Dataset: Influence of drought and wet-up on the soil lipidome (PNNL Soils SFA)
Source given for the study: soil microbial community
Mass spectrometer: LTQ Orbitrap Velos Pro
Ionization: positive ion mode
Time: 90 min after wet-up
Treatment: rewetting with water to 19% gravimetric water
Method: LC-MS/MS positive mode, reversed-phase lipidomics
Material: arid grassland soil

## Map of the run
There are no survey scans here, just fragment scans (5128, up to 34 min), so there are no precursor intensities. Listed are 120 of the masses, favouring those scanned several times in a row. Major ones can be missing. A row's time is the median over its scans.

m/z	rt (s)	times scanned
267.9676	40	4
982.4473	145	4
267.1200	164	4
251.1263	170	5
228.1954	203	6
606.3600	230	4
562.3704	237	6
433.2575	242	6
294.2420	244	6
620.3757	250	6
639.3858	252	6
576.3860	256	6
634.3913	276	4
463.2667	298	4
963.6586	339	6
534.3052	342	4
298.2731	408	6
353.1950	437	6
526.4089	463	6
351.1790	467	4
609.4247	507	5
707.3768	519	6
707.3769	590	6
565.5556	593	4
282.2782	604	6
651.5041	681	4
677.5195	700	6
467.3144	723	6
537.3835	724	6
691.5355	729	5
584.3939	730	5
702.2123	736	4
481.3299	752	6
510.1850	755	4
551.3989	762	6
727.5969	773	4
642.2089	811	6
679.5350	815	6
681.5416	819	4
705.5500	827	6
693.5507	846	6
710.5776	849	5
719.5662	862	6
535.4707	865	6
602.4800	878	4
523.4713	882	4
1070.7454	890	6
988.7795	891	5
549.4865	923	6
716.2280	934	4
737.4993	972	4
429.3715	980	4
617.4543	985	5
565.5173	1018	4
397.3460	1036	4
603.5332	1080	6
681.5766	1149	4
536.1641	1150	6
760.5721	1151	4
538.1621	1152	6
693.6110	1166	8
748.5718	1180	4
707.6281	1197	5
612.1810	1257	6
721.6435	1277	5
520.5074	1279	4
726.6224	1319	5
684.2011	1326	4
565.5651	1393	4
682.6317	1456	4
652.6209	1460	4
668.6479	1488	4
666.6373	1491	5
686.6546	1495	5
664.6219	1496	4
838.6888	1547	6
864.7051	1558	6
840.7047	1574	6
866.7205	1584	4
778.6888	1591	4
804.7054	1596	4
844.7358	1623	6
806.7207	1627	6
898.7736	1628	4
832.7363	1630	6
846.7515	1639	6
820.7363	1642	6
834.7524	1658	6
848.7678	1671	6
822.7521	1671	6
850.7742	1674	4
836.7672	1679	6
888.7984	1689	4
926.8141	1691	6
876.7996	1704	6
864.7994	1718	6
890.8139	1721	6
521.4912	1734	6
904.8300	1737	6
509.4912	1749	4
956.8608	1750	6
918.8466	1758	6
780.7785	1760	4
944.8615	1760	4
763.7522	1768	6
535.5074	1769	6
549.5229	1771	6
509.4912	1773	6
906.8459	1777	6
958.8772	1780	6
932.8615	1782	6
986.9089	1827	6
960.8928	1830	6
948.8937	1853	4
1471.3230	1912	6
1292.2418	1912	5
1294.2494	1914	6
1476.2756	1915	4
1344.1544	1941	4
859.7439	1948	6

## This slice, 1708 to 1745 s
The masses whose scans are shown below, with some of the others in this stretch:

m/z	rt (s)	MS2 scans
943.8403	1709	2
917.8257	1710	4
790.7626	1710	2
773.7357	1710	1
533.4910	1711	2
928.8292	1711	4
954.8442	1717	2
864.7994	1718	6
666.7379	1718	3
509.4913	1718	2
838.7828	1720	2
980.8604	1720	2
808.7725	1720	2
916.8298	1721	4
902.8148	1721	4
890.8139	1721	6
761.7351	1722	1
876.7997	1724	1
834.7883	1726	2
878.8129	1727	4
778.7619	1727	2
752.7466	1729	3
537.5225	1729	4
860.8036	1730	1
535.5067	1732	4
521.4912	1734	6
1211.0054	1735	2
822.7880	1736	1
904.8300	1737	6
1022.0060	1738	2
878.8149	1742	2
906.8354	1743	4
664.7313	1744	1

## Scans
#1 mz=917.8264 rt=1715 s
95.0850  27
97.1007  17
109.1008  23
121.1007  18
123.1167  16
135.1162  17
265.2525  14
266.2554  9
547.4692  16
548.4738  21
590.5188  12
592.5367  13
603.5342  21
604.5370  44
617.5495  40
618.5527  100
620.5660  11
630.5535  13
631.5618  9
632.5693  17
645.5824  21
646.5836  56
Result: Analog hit: TG 55:3 | [M+NH4]+ | delta +0.9952 | +N -CH. (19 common, 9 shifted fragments) Ion C57H109N2O6+, neutral C57H105NO6. The formula is firmer than the structure.
Assigned peaks:
- 95.0850 C7H11+
- 97.1007 C7H13+
- 109.1008 C8H13+
- 121.1007 C9H13+
- 123.1167 C9H15+
- 135.1162 C10H15+
- 265.2525 C18H33O+
- 603.5342 C39H71O4+
- 617.5495 C40H73O4+
- 645.5824 C42H77O4+

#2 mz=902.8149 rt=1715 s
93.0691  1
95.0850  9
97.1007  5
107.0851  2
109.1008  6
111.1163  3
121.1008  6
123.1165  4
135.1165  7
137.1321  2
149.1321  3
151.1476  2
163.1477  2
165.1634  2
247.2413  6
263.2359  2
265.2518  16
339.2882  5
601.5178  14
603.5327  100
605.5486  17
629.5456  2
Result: [M+NH4]+ of TG 54:3, C57H104O6 (rule-based lipid annotation). Sum composition; the individual chains are not resolved.
Assigned peaks:
- 95.0850 C7H11+
- 97.1007 C7H13+
- 109.1008 C8H13+
- 121.1008 C9H13+
- 123.1165 C9H15+
- 135.1165 C10H15+
- 247.2413 C18H31+
- 265.2518 C18H33O+
- 339.2882 C21H39O3+
- 601.5178 C39H69O4+
- 603.5327 C39H71O4+
- 605.5486 C39H73O4+

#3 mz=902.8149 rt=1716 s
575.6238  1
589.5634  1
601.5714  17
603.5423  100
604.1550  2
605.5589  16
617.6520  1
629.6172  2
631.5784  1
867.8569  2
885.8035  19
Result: The ion is C57H108NO6+. Confidence 1.00. Likely class: Glycerolipids.

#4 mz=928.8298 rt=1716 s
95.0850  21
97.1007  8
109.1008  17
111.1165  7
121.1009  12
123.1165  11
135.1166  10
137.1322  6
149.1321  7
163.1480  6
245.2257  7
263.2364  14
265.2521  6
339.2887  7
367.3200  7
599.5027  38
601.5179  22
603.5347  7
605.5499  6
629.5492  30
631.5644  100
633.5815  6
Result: Lipid: TG 56:4 (C59H106O6, [M+NH4]+). Only the total of carbons and double bonds is known.
Assigned peaks:
- 95.0850 C7H11+
- 97.1007 C7H13+
- 109.1008 C8H13+
- 111.1165 C8H15+
- 121.1009 C9H13+
- 123.1165 C9H15+
- 135.1166 C10H15+
- 137.1322 C10H17+
- 149.1321 C11H17+
- 163.1480 C12H19+
- 245.2257 C18H29+
- 263.2364 C18H31O+
- 265.2521 C18H33O+
- 339.2887 C21H39O3+
- 367.3200 C23H43O3+
- 599.5027 C39H67O4+
- 601.5179 C39H69O4+
- 603.5347 C39H71O4+
- 605.5499 C39H73O4+
- 629.5492 C41H73O4+
- 631.5644 C41H75O4+
- 633.5815 C41H77O4+

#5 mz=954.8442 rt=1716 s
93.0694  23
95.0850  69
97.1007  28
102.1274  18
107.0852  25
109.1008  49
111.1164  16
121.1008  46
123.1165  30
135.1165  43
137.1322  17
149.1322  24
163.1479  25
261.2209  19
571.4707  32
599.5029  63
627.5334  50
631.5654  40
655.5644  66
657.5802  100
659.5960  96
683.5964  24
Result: The ion is C61H112NO6+. Confidence 1.00. Likely class: Glycerolipids.
Assigned peaks:
- 93.0694 C7H9+
- 95.0850 C7H11+
- 97.1007 C7H13+
- 107.0852 C8H11+
- 109.1008 C8H13+
- 111.1164 C8H15+
- 121.1008 C9H13+
- 123.1165 C9H15+
- 135.1165 C10H15+
- 137.1322 C10H17+
- 149.1322 C11H17+
- 163.1479 C12H19+
- 261.2209 C18H29O+
- 571.4707 C37H63O4+
- 599.5029 C39H67O4+
- 627.5334 C41H71O4+
- 631.5654 C41H75O4+
- 655.5644 C43H75O4+
- 657.5802 C43H77O4+
- 659.5960 C43H79O4+
- 683.5964 C45H79O4+

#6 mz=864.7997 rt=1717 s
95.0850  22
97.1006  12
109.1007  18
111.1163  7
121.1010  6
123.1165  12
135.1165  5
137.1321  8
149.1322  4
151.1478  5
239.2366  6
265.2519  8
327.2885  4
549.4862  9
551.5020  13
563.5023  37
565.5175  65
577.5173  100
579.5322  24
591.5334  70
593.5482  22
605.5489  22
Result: Lipid: TG 51:1 (C54H102O6, [M+NH4]+).
Assigned peaks:
- 95.0850 C7H11+
- 97.1006 C7H13+
- 109.1007 C8H13+
- 111.1163 C8H15+
- 121.1010 C9H13+
- 123.1165 C9H15+
- 135.1165 C10H15+
- 137.1321 C10H17+
- 151.1478 C11H19+
- 239.2366 C16H31O+
- 265.2519 C18H33O+
- 549.4862 C35H65O4+
- 551.5020 C35H67O4+
- 563.5023 C36H67O4+
- 565.5175 C36H69O4+
- 577.5173 C37H69O4+
- 579.5322 C37H71O4+
- 591.5334 C38H71O4+
- 593.5482 C38H73O4+
- 605.5489 C39H73O4+

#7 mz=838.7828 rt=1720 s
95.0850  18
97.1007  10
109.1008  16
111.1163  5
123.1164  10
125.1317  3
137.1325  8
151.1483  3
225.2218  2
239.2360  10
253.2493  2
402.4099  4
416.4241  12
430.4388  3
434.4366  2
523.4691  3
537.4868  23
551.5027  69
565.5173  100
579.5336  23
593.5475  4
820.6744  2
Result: Level 3: TG 49:0 | C52H100O6 | [M+NH4]+. Sum composition; the individual chains are not resolved.
Assigned peaks:
- 95.0850 C7H11+
- 97.1007 C7H13+
- 109.1008 C8H13+
- 111.1163 C8H15+
- 123.1164 C9H15+
- 137.1325 C10H17+
- 239.2360 C16H31O+
- 402.4099 C28H52N+
- 416.4241 C29H54N+
- 537.4868 C34H65O4+
- 551.5027 C35H67O4+
- 565.5173 C36H69O4+
- 579.5336 C37H71O4+
- 593.5475 C38H73O4+

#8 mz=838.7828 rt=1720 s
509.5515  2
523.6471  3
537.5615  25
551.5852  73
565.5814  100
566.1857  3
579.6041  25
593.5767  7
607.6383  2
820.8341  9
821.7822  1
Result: Tentative composition C52H104NO6+.

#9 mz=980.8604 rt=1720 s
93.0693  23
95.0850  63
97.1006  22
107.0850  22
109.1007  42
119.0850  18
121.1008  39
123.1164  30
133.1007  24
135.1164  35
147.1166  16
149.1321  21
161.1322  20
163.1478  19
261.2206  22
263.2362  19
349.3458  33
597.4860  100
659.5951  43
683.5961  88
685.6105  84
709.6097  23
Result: Lipid: TG 60:6 (C63H110O6, [M+NH4]+). Sum composition; the individual chains are not resolved.
Assigned peaks:
- 93.0693 C7H9+
- 95.0850 C7H11+
- 97.1006 C7H13+
- 107.0850 C8H11+
- 109.1007 C8H13+
- 119.0850 C9H11+
- 121.1008 C9H13+
- 123.1164 C9H15+
- 133.1007 C10H13+
- 135.1164 C10H15+
- 147.1166 C11H15+
- 149.1321 C11H17+
- 161.1322 C12H17+
- 163.1478 C12H19+
- 261.2206 C18H29O+
- 263.2362 C18H31O+
- 349.3458 C24H45O+
- 597.4860 C39H65O4+
- 659.5951 C43H79O4+
- 683.5961 C45H79O4+
- 685.6105 C45H81O4+
- 709.6097 C47H81O4+

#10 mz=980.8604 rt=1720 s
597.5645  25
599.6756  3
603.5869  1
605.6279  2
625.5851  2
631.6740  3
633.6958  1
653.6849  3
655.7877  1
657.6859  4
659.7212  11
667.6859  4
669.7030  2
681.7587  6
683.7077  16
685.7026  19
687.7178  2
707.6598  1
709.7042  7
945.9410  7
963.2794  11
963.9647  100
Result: Tentative composition C63H114NO6+. Much of the strong signal is not assigned to this ion.

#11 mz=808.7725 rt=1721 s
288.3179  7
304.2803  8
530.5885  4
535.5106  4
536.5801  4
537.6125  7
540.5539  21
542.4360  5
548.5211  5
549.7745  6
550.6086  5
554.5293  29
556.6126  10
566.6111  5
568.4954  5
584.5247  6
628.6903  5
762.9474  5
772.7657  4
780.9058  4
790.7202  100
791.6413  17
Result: Tentative composition C51H102NO5+.

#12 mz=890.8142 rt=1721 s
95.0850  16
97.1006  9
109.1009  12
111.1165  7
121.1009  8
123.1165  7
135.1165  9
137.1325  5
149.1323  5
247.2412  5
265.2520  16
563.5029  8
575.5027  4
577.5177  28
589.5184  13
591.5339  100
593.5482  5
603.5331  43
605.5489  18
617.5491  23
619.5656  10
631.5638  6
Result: Level 3: TG 53:2 | C56H104O6 | [M+NH4]+.
Assigned peaks:
- 95.0850 C7H11+
- 97.1006 C7H13+
- 109.1009 C8H13+
- 111.1165 C8H15+
- 121.1009 C9H13+
- 123.1165 C9H15+
- 135.1165 C10H15+
- 137.1325 C10H17+
- 149.1323 C11H17+
- 247.2412 C18H31+
- 265.2520 C18H33O+
- 563.5029 C36H67O4+
- 575.5027 C37H67O4+
- 577.5177 C37H69O4+
- 589.5184 C38H69O4+
- 591.5339 C38H71O4+
- 593.5482 C38H73O4+
- 603.5331 C39H71O4+
- 605.5489 C39H73O4+
- 617.5491 C40H73O4+
- 619.5656 C40H75O4+
- 631.5638 C41H75O4+

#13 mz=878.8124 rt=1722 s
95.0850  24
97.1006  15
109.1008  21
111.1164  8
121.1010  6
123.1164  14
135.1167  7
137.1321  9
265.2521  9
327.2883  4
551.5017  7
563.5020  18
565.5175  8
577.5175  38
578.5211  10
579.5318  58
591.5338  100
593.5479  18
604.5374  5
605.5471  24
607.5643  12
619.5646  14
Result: Level 3: TG 52:1 | C55H104O6 | [M+NH4]+. Sum composition; the individual chains are not resolved.
Assigned peaks:
- 95.0850 C7H11+
- 97.1006 C7H13+
- 109.1008 C8H13+
- 111.1164 C8H15+
- 121.1010 C9H13+
- 123.1164 C9H15+
- 135.1167 C10H15+
- 137.1321 C10H17+
- 265.2521 C18H33O+
- 327.2883 C20H39O3+
- 551.5017 C35H67O4+
- 563.5020 C36H67O4+
- 565.5175 C36H69O4+
- 577.5175 C37H69O4+
- 579.5318 C37H71O4+
- 591.5338 C38H71O4+
- 593.5479 C38H73O4+
- 605.5471 C39H73O4+
- 607.5643 C39H75O4+
- 619.5646 C40H75O4+

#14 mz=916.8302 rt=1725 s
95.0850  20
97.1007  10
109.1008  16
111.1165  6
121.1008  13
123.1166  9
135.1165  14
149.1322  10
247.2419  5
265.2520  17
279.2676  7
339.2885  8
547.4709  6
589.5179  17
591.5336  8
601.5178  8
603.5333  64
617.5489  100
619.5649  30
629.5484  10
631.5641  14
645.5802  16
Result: Level 3: TG 55:3 | C58H106O6 | [M+NH4]+.
Assigned peaks:
- 95.0850 C7H11+
- 97.1007 C7H13+
- 109.1008 C8H13+
- 111.1165 C8H15+
- 121.1008 C9H13+
- 123.1166 C9H15+
- 135.1165 C10H15+
- 149.1322 C11H17+
- 247.2419 C18H31+
- 265.2520 C18H33O+
- 279.2676 C19H35O+
- 339.2885 C21H39O3+
- 547.4709 C35H63O4+
- 589.5179 C38H69O4+
- 591.5336 C38H71O4+
- 601.5178 C39H69O4+
- 603.5333 C39H71O4+
- 617.5489 C40H73O4+
- 619.5649 C40H75O4+
- 629.5484 C41H73O4+
- 631.5641 C41H75O4+
- 645.5802 C42H77O4+

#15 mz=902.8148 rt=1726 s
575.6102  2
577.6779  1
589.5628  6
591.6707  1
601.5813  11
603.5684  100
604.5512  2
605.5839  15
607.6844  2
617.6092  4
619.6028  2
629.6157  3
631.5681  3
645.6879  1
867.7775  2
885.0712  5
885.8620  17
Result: Tentative composition C57H108NO6+.
Assigned peaks:
- 603.5684 C40H75O3+
- 605.5839 C40H77O3+

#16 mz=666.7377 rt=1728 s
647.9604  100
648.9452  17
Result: Reads as inorganic or metal-containing ion. A better scan would help confirm this. Confidence 0.78.

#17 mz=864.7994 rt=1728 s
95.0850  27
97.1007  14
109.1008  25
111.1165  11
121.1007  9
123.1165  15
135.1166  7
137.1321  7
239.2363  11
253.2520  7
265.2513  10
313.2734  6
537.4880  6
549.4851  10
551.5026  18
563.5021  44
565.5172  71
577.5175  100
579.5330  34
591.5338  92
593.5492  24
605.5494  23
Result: Lipid: TG 51:1 (C54H102O6, [M+NH4]+).
Assigned peaks:
- 95.0850 C7H11+
- 97.1007 C7H13+
- 109.1008 C8H13+
- 111.1165 C8H15+
- 121.1007 C9H13+
- 123.1165 C9H15+
- 135.1166 C10H15+
- 137.1321 C10H17+
- 239.2363 C16H31O+
- 253.2520 C17H33O+
- 265.2513 C18H33O+
- 313.2734 C19H37O3+
- 537.4880 C34H65O4+
- 549.4851 C35H65O4+
- 551.5026 C35H67O4+
- 563.5021 C36H67O4+
- 565.5172 C36H69O4+
- 577.5175 C37H69O4+
- 579.5330 C37H71O4+
- 591.5338 C38H71O4+
- 593.5492 C38H73O4+
- 605.5494 C39H73O4+

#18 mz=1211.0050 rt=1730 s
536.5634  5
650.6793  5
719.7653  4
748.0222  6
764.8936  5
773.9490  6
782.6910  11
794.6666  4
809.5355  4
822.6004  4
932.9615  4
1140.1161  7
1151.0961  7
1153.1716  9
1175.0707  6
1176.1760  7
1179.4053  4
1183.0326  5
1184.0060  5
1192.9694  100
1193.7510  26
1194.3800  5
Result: A weak lead: PA 72:8, C75H133O8P, [M+NH4]+. Confidence 0.57.
Assigned peaks:
- 719.7653 C49H99O2+
- 794.6666 C51H88NO5+
- 822.6004 C47H85NO8P+
- 1192.9694 C75H133O8P+•

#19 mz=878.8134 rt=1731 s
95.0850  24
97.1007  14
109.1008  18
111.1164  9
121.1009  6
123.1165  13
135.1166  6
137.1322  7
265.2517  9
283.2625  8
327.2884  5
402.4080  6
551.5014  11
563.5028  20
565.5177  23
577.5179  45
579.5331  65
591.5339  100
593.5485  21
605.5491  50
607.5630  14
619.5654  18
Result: triacylglycerol; TG 52:1; C55H104O6; [M+NH4]+.
Assigned peaks:
- 95.0850 C7H11+
- 97.1007 C7H13+
- 109.1008 C8H13+
- 111.1164 C8H15+
- 121.1009 C9H13+
- 123.1165 C9H15+
- 135.1166 C10H15+
- 137.1322 C10H17+
- 265.2517 C18H33O+
- 283.2625 C18H35O2+
- 327.2884 C20H39O3+
- 402.4080 C28H52N+
- 551.5014 C35H67O4+
- 563.5028 C36H67O4+
- 565.5177 C36H69O4+
- 577.5179 C37H69O4+
- 579.5331 C37H71O4+
- 591.5339 C38H71O4+
- 593.5485 C38H73O4+
- 605.5491 C39H73O4+
- 607.5630 C39H75O4+
- 619.5654 C40H75O4+

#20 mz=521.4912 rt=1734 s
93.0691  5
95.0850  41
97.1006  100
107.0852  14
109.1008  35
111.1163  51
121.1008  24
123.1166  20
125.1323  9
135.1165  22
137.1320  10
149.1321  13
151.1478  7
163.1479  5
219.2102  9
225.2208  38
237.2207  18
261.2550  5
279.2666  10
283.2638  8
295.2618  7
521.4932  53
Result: Formula candidates: C34H65O3+ 0.89. If C34H65O3+: fragment formulas: 295.2618 C19H35O2+, 283.2638 C18H35O2+, 279.2666 C19H35O+, 237.2207 C16H29O+, 225.2208 C15H29O+, 219.2102 C16H27+, 163.1479 C12H19+, 151.1478 C11H19+, 149.1321 C11H17+, 137.1320 C10H17+, 135.1165 C10H15+, 125.1323 C9H17+, 123.1166 C9H15+, 121.1008 C9H13+, 111.1163 C8H15+, 109.1008 C8H13+, 107.0852 C8H11+, 97.1006 C7H13+, 95.0850 C7H11+, 93.0691 C7H9+. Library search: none.

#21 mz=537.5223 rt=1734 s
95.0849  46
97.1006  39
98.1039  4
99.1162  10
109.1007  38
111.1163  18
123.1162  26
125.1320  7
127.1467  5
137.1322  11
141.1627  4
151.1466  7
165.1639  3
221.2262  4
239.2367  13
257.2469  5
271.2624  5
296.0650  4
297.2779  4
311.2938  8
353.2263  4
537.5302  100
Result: Formula candidates: C35H69O3+ 0.82. Top candidate: [M+H]+ of C35H68O3. If C35H69O3+: fragment formulas: 311.2938 C20H39O2+, 297.2779 C19H37O2+, 271.2624 C17H35O2+, 257.2469 C16H33O2+, 239.2367 C16H31O+, 221.2262 C16H29+, 165.1639 C12H21+, 141.1627 C10H21+, 137.1322 C10H17+, 125.1320 C9H17+, 123.1162 C9H15+, 111.1163 C8H15+, 109.1007 C8H13+, 99.1162 C7H15+, 97.1006 C7H13+, 95.0849 C7H11+. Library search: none.

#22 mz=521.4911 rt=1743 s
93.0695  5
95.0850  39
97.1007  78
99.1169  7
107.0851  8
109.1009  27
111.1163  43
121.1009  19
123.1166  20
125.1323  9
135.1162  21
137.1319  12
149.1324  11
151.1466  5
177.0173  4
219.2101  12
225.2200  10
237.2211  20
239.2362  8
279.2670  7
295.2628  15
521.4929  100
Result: Formula candidates: C34H65O3+ 0.88. If C34H65O3+: fragments: 295.2628 C19H35O2+, 279.2670 C19H35O+, 239.2362 C16H31O+, 237.2211 C16H29O+, 225.2200 C15H29O+, 219.2101 C16H27+, 149.1324 C11H17+, 137.1319 C10H17+, 135.1162 C10H15+, 125.1323 C9H17+, 123.1166 C9H15+, 121.1009 C9H13+, 111.1163 C8H15+, 109.1009 C8H13+, 107.0851 C8H11+, 99.1169 C7H15+, 97.1007 C7H13+, 95.0850 C7H11+, 93.0695 C7H9+. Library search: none.

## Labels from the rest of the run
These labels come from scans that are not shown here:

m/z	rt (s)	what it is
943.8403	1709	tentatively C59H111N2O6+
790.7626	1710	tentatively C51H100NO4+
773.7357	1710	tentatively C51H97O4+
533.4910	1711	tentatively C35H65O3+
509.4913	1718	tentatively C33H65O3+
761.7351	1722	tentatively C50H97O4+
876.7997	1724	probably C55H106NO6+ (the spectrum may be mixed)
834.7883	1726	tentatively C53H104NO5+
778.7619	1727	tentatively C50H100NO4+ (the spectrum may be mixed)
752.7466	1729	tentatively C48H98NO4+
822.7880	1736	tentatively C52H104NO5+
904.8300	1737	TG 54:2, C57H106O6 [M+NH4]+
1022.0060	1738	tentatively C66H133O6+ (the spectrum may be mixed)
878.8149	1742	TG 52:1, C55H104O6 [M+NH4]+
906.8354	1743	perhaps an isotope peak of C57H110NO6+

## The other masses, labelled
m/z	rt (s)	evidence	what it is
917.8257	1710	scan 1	probably C57H105NO6 [M+NH4]+
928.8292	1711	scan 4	TG 56:4, C59H106O6 [M+NH4]+
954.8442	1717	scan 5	C61H112NO6+
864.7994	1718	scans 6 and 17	TG 51:1, C54H102O6 [M+NH4]+
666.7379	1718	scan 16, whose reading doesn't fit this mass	unknown
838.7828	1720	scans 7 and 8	TG 49:0, C52H100O6 [M+NH4]+
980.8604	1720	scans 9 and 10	TG 60:6, C63H110O6 [M+NH4]+
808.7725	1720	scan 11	tentatively C51H102NO5+
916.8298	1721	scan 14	TG 55:3, C58H106O6 [M+NH4]+
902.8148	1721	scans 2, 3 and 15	TG 54:3, C57H104O6 [M+NH4]+
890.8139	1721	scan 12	TG 53:2, C56H104O6 [M+NH4]+
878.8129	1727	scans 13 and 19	TG 52:1, C55H104O6 [M+NH4]+
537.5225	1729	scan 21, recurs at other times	unknown (perhaps background, or a peak's tail)
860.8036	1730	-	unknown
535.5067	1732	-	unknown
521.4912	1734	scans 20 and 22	unknown
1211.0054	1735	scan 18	tentatively PA 72:8, C75H133O8P [M+NH4]+
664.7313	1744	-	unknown